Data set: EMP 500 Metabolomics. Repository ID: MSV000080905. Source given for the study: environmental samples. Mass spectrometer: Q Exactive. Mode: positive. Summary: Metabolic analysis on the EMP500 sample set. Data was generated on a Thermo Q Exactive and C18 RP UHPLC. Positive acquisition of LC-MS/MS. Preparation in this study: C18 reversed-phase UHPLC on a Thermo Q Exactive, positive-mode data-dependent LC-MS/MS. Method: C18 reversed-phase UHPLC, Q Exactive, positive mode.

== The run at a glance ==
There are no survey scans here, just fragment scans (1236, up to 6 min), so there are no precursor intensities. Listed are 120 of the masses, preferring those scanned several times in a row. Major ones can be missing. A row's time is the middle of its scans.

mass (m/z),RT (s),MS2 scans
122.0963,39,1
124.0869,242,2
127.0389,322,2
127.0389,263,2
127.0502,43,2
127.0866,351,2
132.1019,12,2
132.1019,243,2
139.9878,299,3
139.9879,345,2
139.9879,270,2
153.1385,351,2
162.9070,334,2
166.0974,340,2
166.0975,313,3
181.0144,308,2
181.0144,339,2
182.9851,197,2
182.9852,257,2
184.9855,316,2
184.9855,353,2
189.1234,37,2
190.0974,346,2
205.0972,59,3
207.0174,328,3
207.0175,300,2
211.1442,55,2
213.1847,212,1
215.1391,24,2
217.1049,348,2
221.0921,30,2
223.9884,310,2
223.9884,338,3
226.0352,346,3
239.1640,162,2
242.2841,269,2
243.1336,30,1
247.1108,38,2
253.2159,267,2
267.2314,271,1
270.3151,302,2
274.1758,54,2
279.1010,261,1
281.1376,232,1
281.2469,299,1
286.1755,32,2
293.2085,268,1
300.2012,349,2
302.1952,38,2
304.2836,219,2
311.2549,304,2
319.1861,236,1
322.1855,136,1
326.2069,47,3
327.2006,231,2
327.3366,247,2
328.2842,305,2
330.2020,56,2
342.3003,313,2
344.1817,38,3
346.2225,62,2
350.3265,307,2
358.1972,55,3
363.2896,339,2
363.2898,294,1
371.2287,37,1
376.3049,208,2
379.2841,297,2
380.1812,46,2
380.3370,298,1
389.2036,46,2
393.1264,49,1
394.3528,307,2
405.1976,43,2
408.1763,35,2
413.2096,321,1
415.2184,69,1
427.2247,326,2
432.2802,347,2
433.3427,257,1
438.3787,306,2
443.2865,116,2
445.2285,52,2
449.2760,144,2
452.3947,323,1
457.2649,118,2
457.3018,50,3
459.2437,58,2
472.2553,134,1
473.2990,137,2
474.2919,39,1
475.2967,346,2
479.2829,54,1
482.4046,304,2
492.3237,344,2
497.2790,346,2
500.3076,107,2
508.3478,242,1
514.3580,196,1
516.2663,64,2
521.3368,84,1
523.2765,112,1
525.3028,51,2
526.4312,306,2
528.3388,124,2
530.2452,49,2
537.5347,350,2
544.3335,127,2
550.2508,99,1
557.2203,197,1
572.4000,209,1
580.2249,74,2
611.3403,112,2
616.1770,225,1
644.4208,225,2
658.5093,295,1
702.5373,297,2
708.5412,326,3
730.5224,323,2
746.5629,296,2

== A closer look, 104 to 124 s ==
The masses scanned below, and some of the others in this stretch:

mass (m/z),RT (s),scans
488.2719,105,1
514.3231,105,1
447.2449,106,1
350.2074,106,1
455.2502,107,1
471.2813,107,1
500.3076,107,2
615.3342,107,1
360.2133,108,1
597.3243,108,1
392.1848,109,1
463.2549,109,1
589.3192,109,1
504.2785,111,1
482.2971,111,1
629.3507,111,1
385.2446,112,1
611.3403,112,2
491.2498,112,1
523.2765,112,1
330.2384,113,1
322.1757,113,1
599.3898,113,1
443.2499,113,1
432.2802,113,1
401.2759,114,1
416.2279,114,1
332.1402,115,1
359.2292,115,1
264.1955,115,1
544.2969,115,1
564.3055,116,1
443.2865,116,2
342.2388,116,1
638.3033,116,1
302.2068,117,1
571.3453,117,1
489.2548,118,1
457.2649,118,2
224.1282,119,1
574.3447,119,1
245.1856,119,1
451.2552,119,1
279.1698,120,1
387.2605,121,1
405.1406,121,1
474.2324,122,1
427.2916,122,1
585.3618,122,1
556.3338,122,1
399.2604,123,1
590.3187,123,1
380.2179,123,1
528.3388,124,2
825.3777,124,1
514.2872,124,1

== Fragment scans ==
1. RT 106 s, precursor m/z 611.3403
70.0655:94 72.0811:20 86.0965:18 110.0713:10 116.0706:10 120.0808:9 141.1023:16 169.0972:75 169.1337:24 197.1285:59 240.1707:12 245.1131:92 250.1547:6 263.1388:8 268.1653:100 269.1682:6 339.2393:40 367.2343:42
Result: Likely formula C28H46N6O9 ([M+H]+, ion C28H47N6O9+). (p = 0.99).
Peak formulas, by exact mass:
- 268.1653 C13H22N3O3+
- 263.1388 C14H19N2O3+
- 250.1547 C13H20N3O2+
- 245.1131 C10H17N2O5+
- 240.1707 C12H22N3O2+
- 197.1285 C10H17N2O2+
- 169.1337 C9H17N2O+
- 169.0972 C8H13N2O2+
- 141.1023 C7H13N2O+
- 120.0808 C8H10N+
- 116.0706 C5H10NO2+
- 110.0713 C5H8N3+
- 86.0965 C5H12N+
- 72.0811 C4H10N+
- 70.0655 C4H8N+

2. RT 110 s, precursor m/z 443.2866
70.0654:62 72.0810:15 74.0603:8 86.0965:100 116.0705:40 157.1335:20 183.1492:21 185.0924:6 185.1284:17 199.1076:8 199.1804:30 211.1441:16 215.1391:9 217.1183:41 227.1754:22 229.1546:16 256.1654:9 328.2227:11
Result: Likely formula C21H38N4O6 ([M+H]+, ion C21H39N4O6+). (p = 0.97).
Peak formulas, by exact mass:
- 328.2227 C16H30N3O4+
- 256.1654 C12H22N3O3+
- 229.1546 C11H21N2O3+
- 227.1754 C12H23N2O2+
- 217.1183 C9H17N2O4+
- 215.1391 C10H19N2O3+
- 211.1441 C11H19N2O2+
- 199.1804 C11H23N2O+
- 199.1076 C9H15N2O3+
- 185.1284 C9H17N2O2+
- 185.0924 C8H13N2O3+
- 183.1492 C10H19N2O+
- 157.1335 C8H17N2O+
- 116.0705 C5H10NO2+
- 86.0965 C5H12N+
- 74.0603 C3H8NO+
- 72.0810 C4H10N+
- 70.0654 C4H8N+

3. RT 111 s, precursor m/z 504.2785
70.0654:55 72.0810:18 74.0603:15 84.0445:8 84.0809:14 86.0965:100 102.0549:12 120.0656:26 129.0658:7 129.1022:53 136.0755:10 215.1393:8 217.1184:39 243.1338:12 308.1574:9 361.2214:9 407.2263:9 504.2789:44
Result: Likely formula C23H39N5O6 ([M+Na]+, ion C23H39N5NaO6+). (p = 0.92). Class: Polypeptides. Another ion of the same compound would help confirm this.
Peak formulas, by exact mass:
- 504.2789 precursor
- 407.2263 C18H32N4NaO5+ loss of C5H7NO
- 361.2214 C17H30N4NaO3+
- 243.1338 C11H19N2O4+
- 217.1184 C9H17N2O4+
- 215.1393 C10H19N2O3+
- 136.0755 C8H10NO+
- 129.1022 C6H13N2O+
- 129.0658 C5H9N2O2+
- 120.0656 C4H10NO3+
- 102.0549 C4H8NO2+
- 86.0965 C5H12N+
- 84.0809 C5H10N+
- 84.0445 C4H6NO+
- 74.0603 C3H8NO+
- 72.0810 C4H10N+
- 70.0654 C4H8N+

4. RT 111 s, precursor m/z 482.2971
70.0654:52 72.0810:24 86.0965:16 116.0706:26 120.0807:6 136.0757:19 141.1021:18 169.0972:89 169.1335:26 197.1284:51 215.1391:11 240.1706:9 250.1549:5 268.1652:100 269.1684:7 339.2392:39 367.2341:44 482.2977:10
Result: Comes out with scan 3, and together they fit one molecule, C23H39N5O6, as [M+Na]+ there and [M+H]+ here. The ion is then C23H40N5O6+.
Peak formulas, by exact mass:
- 482.2977 precursor
- 367.2341 C18H31N4O4+
- 339.2392 C17H31N4O3+
- 268.1652 C13H22N3O3+
- 250.1549 C13H20N3O2+
- 240.1706 C12H22N3O2+
- 215.1391 C10H19N2O3+
- 197.1284 C10H17N2O2+
- 169.1335 C9H17N2O+
- 169.0972 C8H13N2O2+
- 141.1021 C7H13N2O+
- 136.0757 C8H10NO+
- 120.0807 C8H10N+
- 116.0706 C5H10NO2+
- 86.0965 C5H12N+
- 72.0810 C4H10N+
- 70.0654 C4H8N+
Possible structures for C23H39N5O6 [M+H]+ (probability):
- CC(NC(=O)C1CCCN1C(=O)C(N)C(C)C)C(=O)NC(C(=O)N1CCCC1C(=O)O)C(C)C (in silico) (0.11)
- none of these (0.89)

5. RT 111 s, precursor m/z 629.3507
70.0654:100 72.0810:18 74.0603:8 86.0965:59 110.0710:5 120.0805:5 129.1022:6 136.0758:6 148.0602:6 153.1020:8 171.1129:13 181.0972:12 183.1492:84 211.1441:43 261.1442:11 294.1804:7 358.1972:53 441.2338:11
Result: Tentatively CCC(C)C(NC(=O)CNC(=O)C(CC(C)C)NC(=O)C(N)C(C)O)C(=O)N1CCCC1C(=O)NC(CCC(=O)O)C(=O)O or a related isomer (C28H48N6O10, [M+H]+). (p = 0.51).
Peak formulas, by exact mass:
- 441.2338 C20H33N4O7+
- 358.1972 C16H28N3O6+
- 294.1804 C15H24N3O3+
- 261.1442 C11H21N2O5+
- 211.1441 C11H19N2O2+
- 183.1492 C10H19N2O+
- 181.0972 C9H13N2O2+
- 171.1129 C8H15N2O2+
- 153.1020 C8H13N2O+
- 148.0602 C5H10NO4+
- 136.0758 C8H10NO+
- 129.1022 C6H13N2O+
- 120.0805 C8H10N+
- 110.0710 C5H8N3+
- 86.0965 C5H12N+
- 74.0603 C3H8NO+
- 72.0810 C4H10N+
- 70.0654 C4H8N+

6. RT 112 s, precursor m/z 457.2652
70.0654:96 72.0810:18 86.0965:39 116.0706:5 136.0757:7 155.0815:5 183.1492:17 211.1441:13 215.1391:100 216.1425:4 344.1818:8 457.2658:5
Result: Likely formula C21H36N4O7 ([M+H]+, ion C21H37N4O7+). (p = 0.95).
Peak formulas, by exact mass:
- 457.2658 precursor
- 344.1818 C15H26N3O6+
- 215.1391 C10H19N2O3+
- 211.1441 C11H19N2O2+
- 183.1492 C10H19N2O+
- 155.0815 C7H11N2O2+
- 136.0757 C8H10NO+
- 116.0706 C5H10NO2+
- 86.0965 C5H12N+
- 72.0810 C4H10N+
- 70.0654 C4H8N+

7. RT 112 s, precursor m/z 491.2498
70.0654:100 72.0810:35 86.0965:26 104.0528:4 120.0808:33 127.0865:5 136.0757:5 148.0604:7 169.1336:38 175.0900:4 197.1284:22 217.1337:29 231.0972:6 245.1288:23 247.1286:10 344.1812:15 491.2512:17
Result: Ion formula probably C24H35N4O7+. (p = 0.67).
Peak formulas, by exact mass:
- 491.2512 precursor
- 344.1812 C15H26N3O6+
- 247.1286 C10H19N2O5+
- 245.1288 C14H17N2O2+
- 231.0972 C9H15N2O5+
- 217.1337 C13H17N2O+
- 197.1284 C10H17N2O2+
- 169.1336 C9H17N2O+
- 148.0604 C5H10NO4+
- 136.0757 C8H10NO+
- 127.0865 C6H11N2O+
- 120.0808 C8H10N+
- 86.0965 C5H12N+
- 72.0810 C4H10N+
- 70.0654 C4H8N+

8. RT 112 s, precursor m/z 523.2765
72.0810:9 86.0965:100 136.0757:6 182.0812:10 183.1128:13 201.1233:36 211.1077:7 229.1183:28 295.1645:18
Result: Likely formula C25H38N4O8 ([M+H]+, ion C25H39N4O8+). (p = 1.00).
Peak formulas, by exact mass:
- 295.1645 C15H23N2O4+
- 229.1183 C10H17N2O4+
- 211.1077 C10H15N2O3+
- 201.1233 C9H17N2O3+
- 183.1128 C9H15N2O2+
- 182.0812 C9H12NO3+
- 136.0757 C8H10NO+
- 86.0965 C5H12N+
- 72.0810 C4H10N+
Possible structures for C25H38N4O8 [M+H]+ (probability):
- CCC(C)C(NC(=O)C(NC(=O)C(N)CCC(=O)O)C(C)C)C(=O)NC(Cc1ccc(O)cc1)C(=O)O (in silico) (0.14)
- CC(C)CC(NC(=O)C(NC(=O)C(N)CCC(=O)O)C(C)C)C(=O)NC(Cc1ccc(O)cc1)C(=O)O (in silico) (0.03)
- none of these (0.83)

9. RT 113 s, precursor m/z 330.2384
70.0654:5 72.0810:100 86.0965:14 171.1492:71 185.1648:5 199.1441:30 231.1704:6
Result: Likely formula C16H31N3O4 ([M+H]+, ion C16H32N3O4+). (p = 0.99).
Peak formulas, by exact mass:
- 231.1704 C11H23N2O3+ loss of C5H9NO
- 199.1441 C10H19N2O2+
- 185.1648 C10H21N2O+
- 171.1492 C9H19N2O+
- 86.0965 C5H12N+
- 72.0810 C4H10N+
- 70.0654 C4H8N+
Possible structures for C16H31N3O4 [M+H]+ (probability):
- Val-Val-Leu, CC(C)CC(NC(=O)C(NC(=O)C(N)C(C)C)C(C)C)C(=O)O (0.29)
- Val-Val-Ile, CCC(C)C(NC(=O)C(NC(=O)C(N)C(C)C)C(C)C)C(=O)O (0.18)
- none of these (0.53)

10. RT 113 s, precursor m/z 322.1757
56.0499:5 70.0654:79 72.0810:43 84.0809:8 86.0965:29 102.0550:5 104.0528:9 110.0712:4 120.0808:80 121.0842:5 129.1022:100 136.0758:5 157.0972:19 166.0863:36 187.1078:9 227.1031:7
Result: Tentatively Val-Gly-Phe, CC(C)C(N)C(=O)NCC(=O)NC(Cc1ccccc1)C(=O)O or a related isomer (C16H23N3O4, [M+H]+). (p = 0.64).
Peak formulas, by exact mass:
- 227.1031 C10H15N2O4+ loss of C6H9N
- 187.1078 C8H15N2O3+
- 166.0863 C9H12NO2+
- 157.0972 C7H13N2O2+
- 136.0758 C8H10NO+
- 129.1022 C6H13N2O+
- 120.0808 C8H10N+
- 110.0712 C5H8N3+
- 102.0550 C4H8NO2+
- 86.0965 C5H12N+
- 84.0809 C5H10N+
- 72.0810 C4H10N+
- 70.0654 C4H8N+
- 56.0499 C3H6N+

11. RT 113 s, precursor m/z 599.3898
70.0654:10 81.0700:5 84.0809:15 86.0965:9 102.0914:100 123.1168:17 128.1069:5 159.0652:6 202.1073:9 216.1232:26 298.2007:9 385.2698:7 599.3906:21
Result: Low-mass fragments fit 123.1168 C9H15+, 102.0914 C5H12NO+, 86.0965 C5H12N+, 84.0809 C5H10N+, 81.0700 C6H9+, 70.0654 C4H8N+. Candidate ion formulas, none certain: C31H55N2O9+ 0.41. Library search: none.

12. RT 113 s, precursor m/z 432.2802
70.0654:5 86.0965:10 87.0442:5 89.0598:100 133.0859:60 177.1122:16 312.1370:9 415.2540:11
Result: Likely Nonaethylene glycol, OCCOCCOCCOCCOCCOCCOCCOCCOCCO (C18H38O10, [M+NH4]+). (p = 0.87). Class: Organooxygen compounds.
Peak formulas, by exact mass:
- 415.2540 C18H39O10+ loss of NH3
- 177.1122 C8H17O4+ (*CCOCCOCCOCCO)
- 133.0859 C6H13O3+ (*CCOCCOCCO)
- 89.0598 C4H9O2+ (*CCOCCO)
- 87.0442 C4H7O2+
Possible structures for C18H38O10 [M+NH4]+ (probability):
- Nonaethylene glycol, OCCOCCOCCOCCOCCOCCOCCOCCOCCO (0.87)
- none of these (0.13)

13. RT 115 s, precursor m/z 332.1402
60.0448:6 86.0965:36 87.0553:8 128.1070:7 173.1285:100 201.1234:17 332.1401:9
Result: Likely formula C17H18FN3O3 ([M+H]+, ion C17H19FN3O3+).

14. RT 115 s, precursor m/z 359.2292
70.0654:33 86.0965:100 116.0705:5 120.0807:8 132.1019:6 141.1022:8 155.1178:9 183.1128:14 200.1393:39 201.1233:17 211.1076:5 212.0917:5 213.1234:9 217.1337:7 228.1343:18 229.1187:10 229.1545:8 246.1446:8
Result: Tentatively Asn-Leu-Ile, CCC(C)C(NC(=O)C(CC(C)C)NC(=O)C(N)CC(N)=O)C(=O)O or a related isomer (C16H30N4O5, [M+H]+). (p = 0.52). Class: Polypeptides.
Peak formulas, by exact mass:
- 246.1446 C10H20N3O4+
- 229.1545 C11H21N2O3+
- 229.1187 C10H17N2O4+
- 228.1343 C10H18N3O3+
- 217.1337 C13H17N2O+
- 213.1234 C10H17N2O3+
- 212.0917 C10H14NO4+
- 211.1076 C10H15N2O3+
- 201.1233 C9H17N2O3+
- 200.1393 C9H18N3O2+
- 183.1128 C9H15N2O2+
- 155.1178 C8H15N2O+
- 141.1022 C7H13N2O+
- 132.1019 C6H14NO2+
- 120.0807 C8H10N+
- 116.0705 C5H10NO2+
- 86.0965 C5H12N+
- 70.0654 C4H8N+

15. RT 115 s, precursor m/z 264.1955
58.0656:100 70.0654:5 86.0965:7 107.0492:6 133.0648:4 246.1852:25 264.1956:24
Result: Level 2: Desvenlafaxine | C16H25NO2 | [M+H]+ | CN(C)CC(c1ccc(O)cc1)C1(O)CCCCC1.
Peak formulas, by exact mass:
- 264.1956 precursor
- 246.1852 C16H24NO+ loss of H2O
- 133.0648 C9H9O+
- 107.0492 C7H7O+
- 58.0656 C3H8N+ dimethyliminium

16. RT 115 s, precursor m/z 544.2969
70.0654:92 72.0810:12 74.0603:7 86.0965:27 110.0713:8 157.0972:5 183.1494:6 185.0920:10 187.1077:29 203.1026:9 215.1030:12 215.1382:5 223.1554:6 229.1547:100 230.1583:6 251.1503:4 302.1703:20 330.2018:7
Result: Ion formula probably C24H42N5O9+. (p = 0.74).
Peak formulas, by exact mass:
- 330.2018 C15H28N3O5+
- 302.1703 C13H24N3O5+
- 229.1547 C11H21N2O3+
- 223.1554 C11H19N4O+
- 215.1382 C10H19N2O3+
- 215.1030 C9H15N2O4+
- 203.1026 C8H15N2O4+
- 187.1077 C8H15N2O3+
- 185.0920 C8H13N2O3+
- 183.1494 C10H19N2O+
- 157.0972 C7H13N2O2+
- 110.0713 C5H8N3+
- 86.0965 C5H12N+
- 74.0603 C3H8NO+
- 72.0810 C4H10N+
- 70.0654 C4H8N+

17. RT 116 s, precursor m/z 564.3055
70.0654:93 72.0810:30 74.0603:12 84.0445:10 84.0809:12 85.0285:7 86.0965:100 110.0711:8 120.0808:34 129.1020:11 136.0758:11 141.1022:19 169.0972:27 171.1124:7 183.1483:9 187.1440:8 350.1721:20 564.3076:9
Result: Ion formula probably C28H48NNaO7P+. The call may need more than this one scan. (p = 0.54).
Peak formulas, by exact mass:
- 564.3076 precursor
- 136.0758 C8H10NO+
- 120.0808 C8H10N+
- 86.0965 C5H12N+
- 85.0285 C4H5O2+
- 84.0809 C5H10N+
- 84.0445 C4H6NO+
- 74.0603 C3H8NO+
- 72.0810 C4H10N+
- 70.0654 C4H8N+

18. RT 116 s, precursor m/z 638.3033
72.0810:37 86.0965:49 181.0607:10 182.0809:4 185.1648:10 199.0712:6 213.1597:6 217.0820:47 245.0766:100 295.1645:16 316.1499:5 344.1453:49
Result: Likely formula C29H43N5O11 ([M+H]+, ion C29H44N5O11+). (p = 0.99). Class: Carboxylic acids and derivatives.
Peak formulas, by exact mass:
- 316.1499 C13H22N3O6+
- 295.1645 C15H23N2O4+
- 245.0766 C9H13N2O6+
- 217.0820 C8H13N2O5+
- 213.1597 C11H21N2O2+
- 199.0712 C8H11N2O4+
- 185.1648 C10H21N2O+
- 182.0809 C9H12NO3+
- 181.0607 C8H9N2O3+
- 86.0965 C5H12N+
- 72.0810 C4H10N+
Possible structures for C29H43N5O11 [M+H]+ (probability):
- CCC(C)C(NC(=O)C(NC(=O)C(CCC(=O)O)NC(=O)C(N)CC(=O)O)C(C)C)C(=O)NC(Cc1ccc(O)cc1)C(=O)O (in silico) (0.20)
- none of these (0.80)

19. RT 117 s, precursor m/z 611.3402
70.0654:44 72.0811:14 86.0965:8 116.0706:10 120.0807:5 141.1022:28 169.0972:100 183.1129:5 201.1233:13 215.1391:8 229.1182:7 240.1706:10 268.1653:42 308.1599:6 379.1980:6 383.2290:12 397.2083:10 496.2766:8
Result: Likely formula C28H46N6O9 ([M+H]+, ion C28H47N6O9+). (p = 0.99). Class: Polypeptides.
Peak formulas, by exact mass:
- 496.2766 C23H38N5O7+
- 397.2083 C18H29N4O6+
- 308.1599 C15H22N3O4+
- 268.1653 C13H22N3O3+
- 240.1706 C12H22N3O2+
- 229.1182 C10H17N2O4+
- 215.1391 C10H19N2O3+
- 201.1233 C9H17N2O3+
- 183.1129 C9H15N2O2+
- 169.0972 C8H13N2O2+
- 141.1022 C7H13N2O+
- 120.0807 C8H10N+
- 116.0706 C5H10NO2+
- 86.0965 C5H12N+
- 72.0811 C4H10N+
- 70.0654 C4H8N+

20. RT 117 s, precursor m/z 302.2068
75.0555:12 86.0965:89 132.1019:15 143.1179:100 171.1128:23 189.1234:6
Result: Likely formula C14H27N3O4 ([M+H]+, ion C14H28N3O4+). (p = 0.99).
Peak formulas, by exact mass:
- 189.1234 C8H17N2O3+
- 171.1128 C8H15N2O2+
- 143.1179 C7H15N2O+
- 132.1019 C6H14NO2+
- 86.0965 C5H12N+
- 75.0555 C2H7N2O+
Possible structures for C14H27N3O4 [M+H]+ (probability):
- Gly-Ile-Ile, CCC(C)C(NC(=O)C(NC(=O)CN)C(C)CC)C(=O)O (0.17)
- Gly-Leu-Ile, CCC(C)C(NC(=O)C(CC(C)C)NC(=O)CN)C(=O)O (0.05)
- Gly-Ile-Leu, CCC(C)C(NC(=O)CN)C(=O)NC(CC(C)C)C(=O)O (0.04)
- none of these (0.74)

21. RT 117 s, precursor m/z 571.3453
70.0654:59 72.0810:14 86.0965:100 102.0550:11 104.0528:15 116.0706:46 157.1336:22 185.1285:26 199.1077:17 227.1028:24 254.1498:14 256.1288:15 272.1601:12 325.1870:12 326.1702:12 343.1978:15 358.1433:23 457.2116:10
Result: Ion formula probably C26H47N6O8+. (p = 0.55).
Peak formulas, by exact mass:
- 343.1978 C15H27N4O5+
- 326.1702 C15H24N3O5+
- 272.1601 C12H22N3O4+
- 256.1288 C11H18N3O4+
- 254.1498 C12H20N3O3+
- 227.1028 C10H15N2O4+
- 199.1077 C9H15N2O3+
- 185.1285 C9H17N2O2+
- 157.1336 C8H17N2O+
- 116.0706 C5H10NO2+
- 102.0550 C4H8NO2+
- 86.0965 C5H12N+
- 72.0810 C4H10N+
- 70.0654 C4H8N+

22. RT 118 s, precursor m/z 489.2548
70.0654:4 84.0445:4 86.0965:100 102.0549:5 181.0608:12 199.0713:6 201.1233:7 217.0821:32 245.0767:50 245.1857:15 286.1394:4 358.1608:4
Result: Likely formula C21H36N4O9 ([M+H]+, ion C21H37N4O9+). (p = 0.99). Class: Polypeptides.
Peak formulas, by exact mass:
- 358.1608 C15H24N3O7+
- 286.1394 C12H20N3O5+
- 245.1857 C12H25N2O3+
- 245.0767 C9H13N2O6+
- 217.0821 C8H13N2O5+
- 201.1233 C9H17N2O3+
- 199.0713 C8H11N2O4+
- 181.0608 C8H9N2O3+
- 102.0549 C4H8NO2+
- 86.0965 C5H12N+
- 84.0445 C4H6NO+
- 70.0654 C4H8N+

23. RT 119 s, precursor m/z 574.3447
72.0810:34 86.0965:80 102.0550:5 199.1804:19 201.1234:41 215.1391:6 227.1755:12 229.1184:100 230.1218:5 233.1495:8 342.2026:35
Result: Ion formula probably C26H48N5O9+. Another ion of the same compound would help confirm this. (p = 0.89).
Peak formulas, by exact mass:
- 342.2026 C16H28N3O5+
- 233.1495 C10H21N2O4+
- 229.1184 C10H17N2O4+
- 227.1755 C12H23N2O2+
- 215.1391 C10H19N2O3+
- 201.1234 C9H17N2O3+
- 199.1804 C11H23N2O+
- 102.0550 C4H8NO2+
- 86.0965 C5H12N+
- 72.0810 C4H10N+

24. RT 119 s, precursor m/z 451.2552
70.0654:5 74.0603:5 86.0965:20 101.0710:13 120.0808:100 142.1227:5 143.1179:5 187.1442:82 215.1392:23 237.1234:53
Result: Composition C22H35N4O6+; not identified further. (p = 1.00). Class: Polypeptides.
Peak formulas, by exact mass:
- 237.1234 C12H17N2O3+
- 215.1392 C10H19N2O3+
- 187.1442 C9H19N2O2+
- 143.1179 C7H15N2O+
- 142.1227 C8H16NO+
- 120.0808 C8H10N+
- 101.0710 C4H9N2O+
- 86.0965 C5H12N+
- 74.0603 C3H8NO+
- 70.0654 C4H8N+

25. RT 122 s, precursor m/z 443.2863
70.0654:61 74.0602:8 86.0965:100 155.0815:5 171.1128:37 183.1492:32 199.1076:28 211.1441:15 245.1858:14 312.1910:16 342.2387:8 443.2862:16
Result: Likely formula C21H38N4O6 ([M+H]+, ion C21H39N4O6+). (p = 0.97). Class: Polypeptides.
Peak formulas, by exact mass:
- 443.2862 precursor
- 342.2387 C17H32N3O4+
- 312.1910 C15H26N3O4+
- 245.1858 C12H25N2O3+
- 211.1441 C11H19N2O2+
- 199.1076 C9H15N2O3+
- 183.1492 C10H19N2O+
- 171.1128 C8H15N2O2+
- 155.0815 C7H11N2O2+
- 86.0965 C5H12N+
- 74.0602 C3H8NO+
- 70.0654 C4H8N+

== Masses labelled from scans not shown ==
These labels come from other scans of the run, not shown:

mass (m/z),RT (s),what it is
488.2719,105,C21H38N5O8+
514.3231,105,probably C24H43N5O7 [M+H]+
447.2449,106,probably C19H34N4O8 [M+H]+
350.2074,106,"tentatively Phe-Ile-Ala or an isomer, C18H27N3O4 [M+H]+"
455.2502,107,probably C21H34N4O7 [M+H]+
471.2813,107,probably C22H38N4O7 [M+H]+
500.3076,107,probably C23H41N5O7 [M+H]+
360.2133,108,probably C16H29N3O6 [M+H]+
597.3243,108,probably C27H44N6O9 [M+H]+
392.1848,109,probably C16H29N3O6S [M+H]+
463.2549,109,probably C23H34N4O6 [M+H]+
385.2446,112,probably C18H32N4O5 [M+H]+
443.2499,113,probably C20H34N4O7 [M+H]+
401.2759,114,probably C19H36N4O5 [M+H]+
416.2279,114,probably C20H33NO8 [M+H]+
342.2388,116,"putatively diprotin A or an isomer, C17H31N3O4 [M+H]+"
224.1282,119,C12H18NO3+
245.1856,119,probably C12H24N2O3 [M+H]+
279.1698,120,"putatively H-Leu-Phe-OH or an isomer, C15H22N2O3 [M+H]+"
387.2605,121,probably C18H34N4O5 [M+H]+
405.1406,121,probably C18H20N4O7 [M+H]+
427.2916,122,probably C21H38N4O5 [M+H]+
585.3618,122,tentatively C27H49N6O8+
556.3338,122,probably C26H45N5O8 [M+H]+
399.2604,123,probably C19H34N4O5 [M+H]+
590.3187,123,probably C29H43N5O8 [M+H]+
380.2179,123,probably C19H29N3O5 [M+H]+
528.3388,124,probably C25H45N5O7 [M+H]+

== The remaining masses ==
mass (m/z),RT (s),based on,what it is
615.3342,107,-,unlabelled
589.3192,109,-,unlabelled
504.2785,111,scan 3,probably C23H39N5O6 [M+Na]+
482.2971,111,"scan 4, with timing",probably [M+H]+ of the molecule that gives 504.2785 (C23H39N5O6)
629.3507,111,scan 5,"tentatively CCC(C)C(NC(=O)CNC(=O)C(CC(C)C)NC(=O)C(N)C(C)O)C(=O)N1CCCC1C(=O)NC(CCC(=O)O)C(=O)O or an isomer, C28H48N6O10 [M+H]+"
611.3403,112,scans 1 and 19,probably C28H46N6O9 [M+H]+
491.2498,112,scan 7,tentatively C24H35N4O7+
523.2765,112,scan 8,probably C25H38N4O8 [M+H]+
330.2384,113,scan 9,probably C16H31N3O4 [M+H]+
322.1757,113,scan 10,"tentatively Val-Gly-Phe or an isomer, C16H23N3O4 [M+H]+"
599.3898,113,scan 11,unlabelled
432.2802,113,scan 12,"likely Nonaethylene glycol, C18H38O10 [M+NH4]+, usually a lab contaminant"
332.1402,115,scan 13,probably C17H18FN3O3 [M+H]+
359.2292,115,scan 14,"tentatively Asn-Leu-Ile or an isomer, C16H30N4O5 [M+H]+"
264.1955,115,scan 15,"putatively Desvenlafaxine, C16H25NO2 [M+H]+"
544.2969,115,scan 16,tentatively C24H42N5O9+
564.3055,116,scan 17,tentatively C28H48NNaO7P+
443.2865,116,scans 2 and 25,probably C21H38N4O6 [M+H]+
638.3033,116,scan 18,probably C29H43N5O11 [M+H]+
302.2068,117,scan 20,probably C14H27N3O4 [M+H]+
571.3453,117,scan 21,tentatively C26H47N6O8+
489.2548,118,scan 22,probably C21H36N4O9 [M+H]+
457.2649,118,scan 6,probably C21H36N4O7 [M+H]+
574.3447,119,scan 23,tentatively C26H48N5O9+
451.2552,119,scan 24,C22H35N4O6+
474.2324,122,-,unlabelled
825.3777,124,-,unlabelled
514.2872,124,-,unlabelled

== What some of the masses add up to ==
- At 111 s, 2 masses probably come from one molecule, C23H39N5O6: 504.2785 [M+Na]+ and 482.2971 [M+H]+.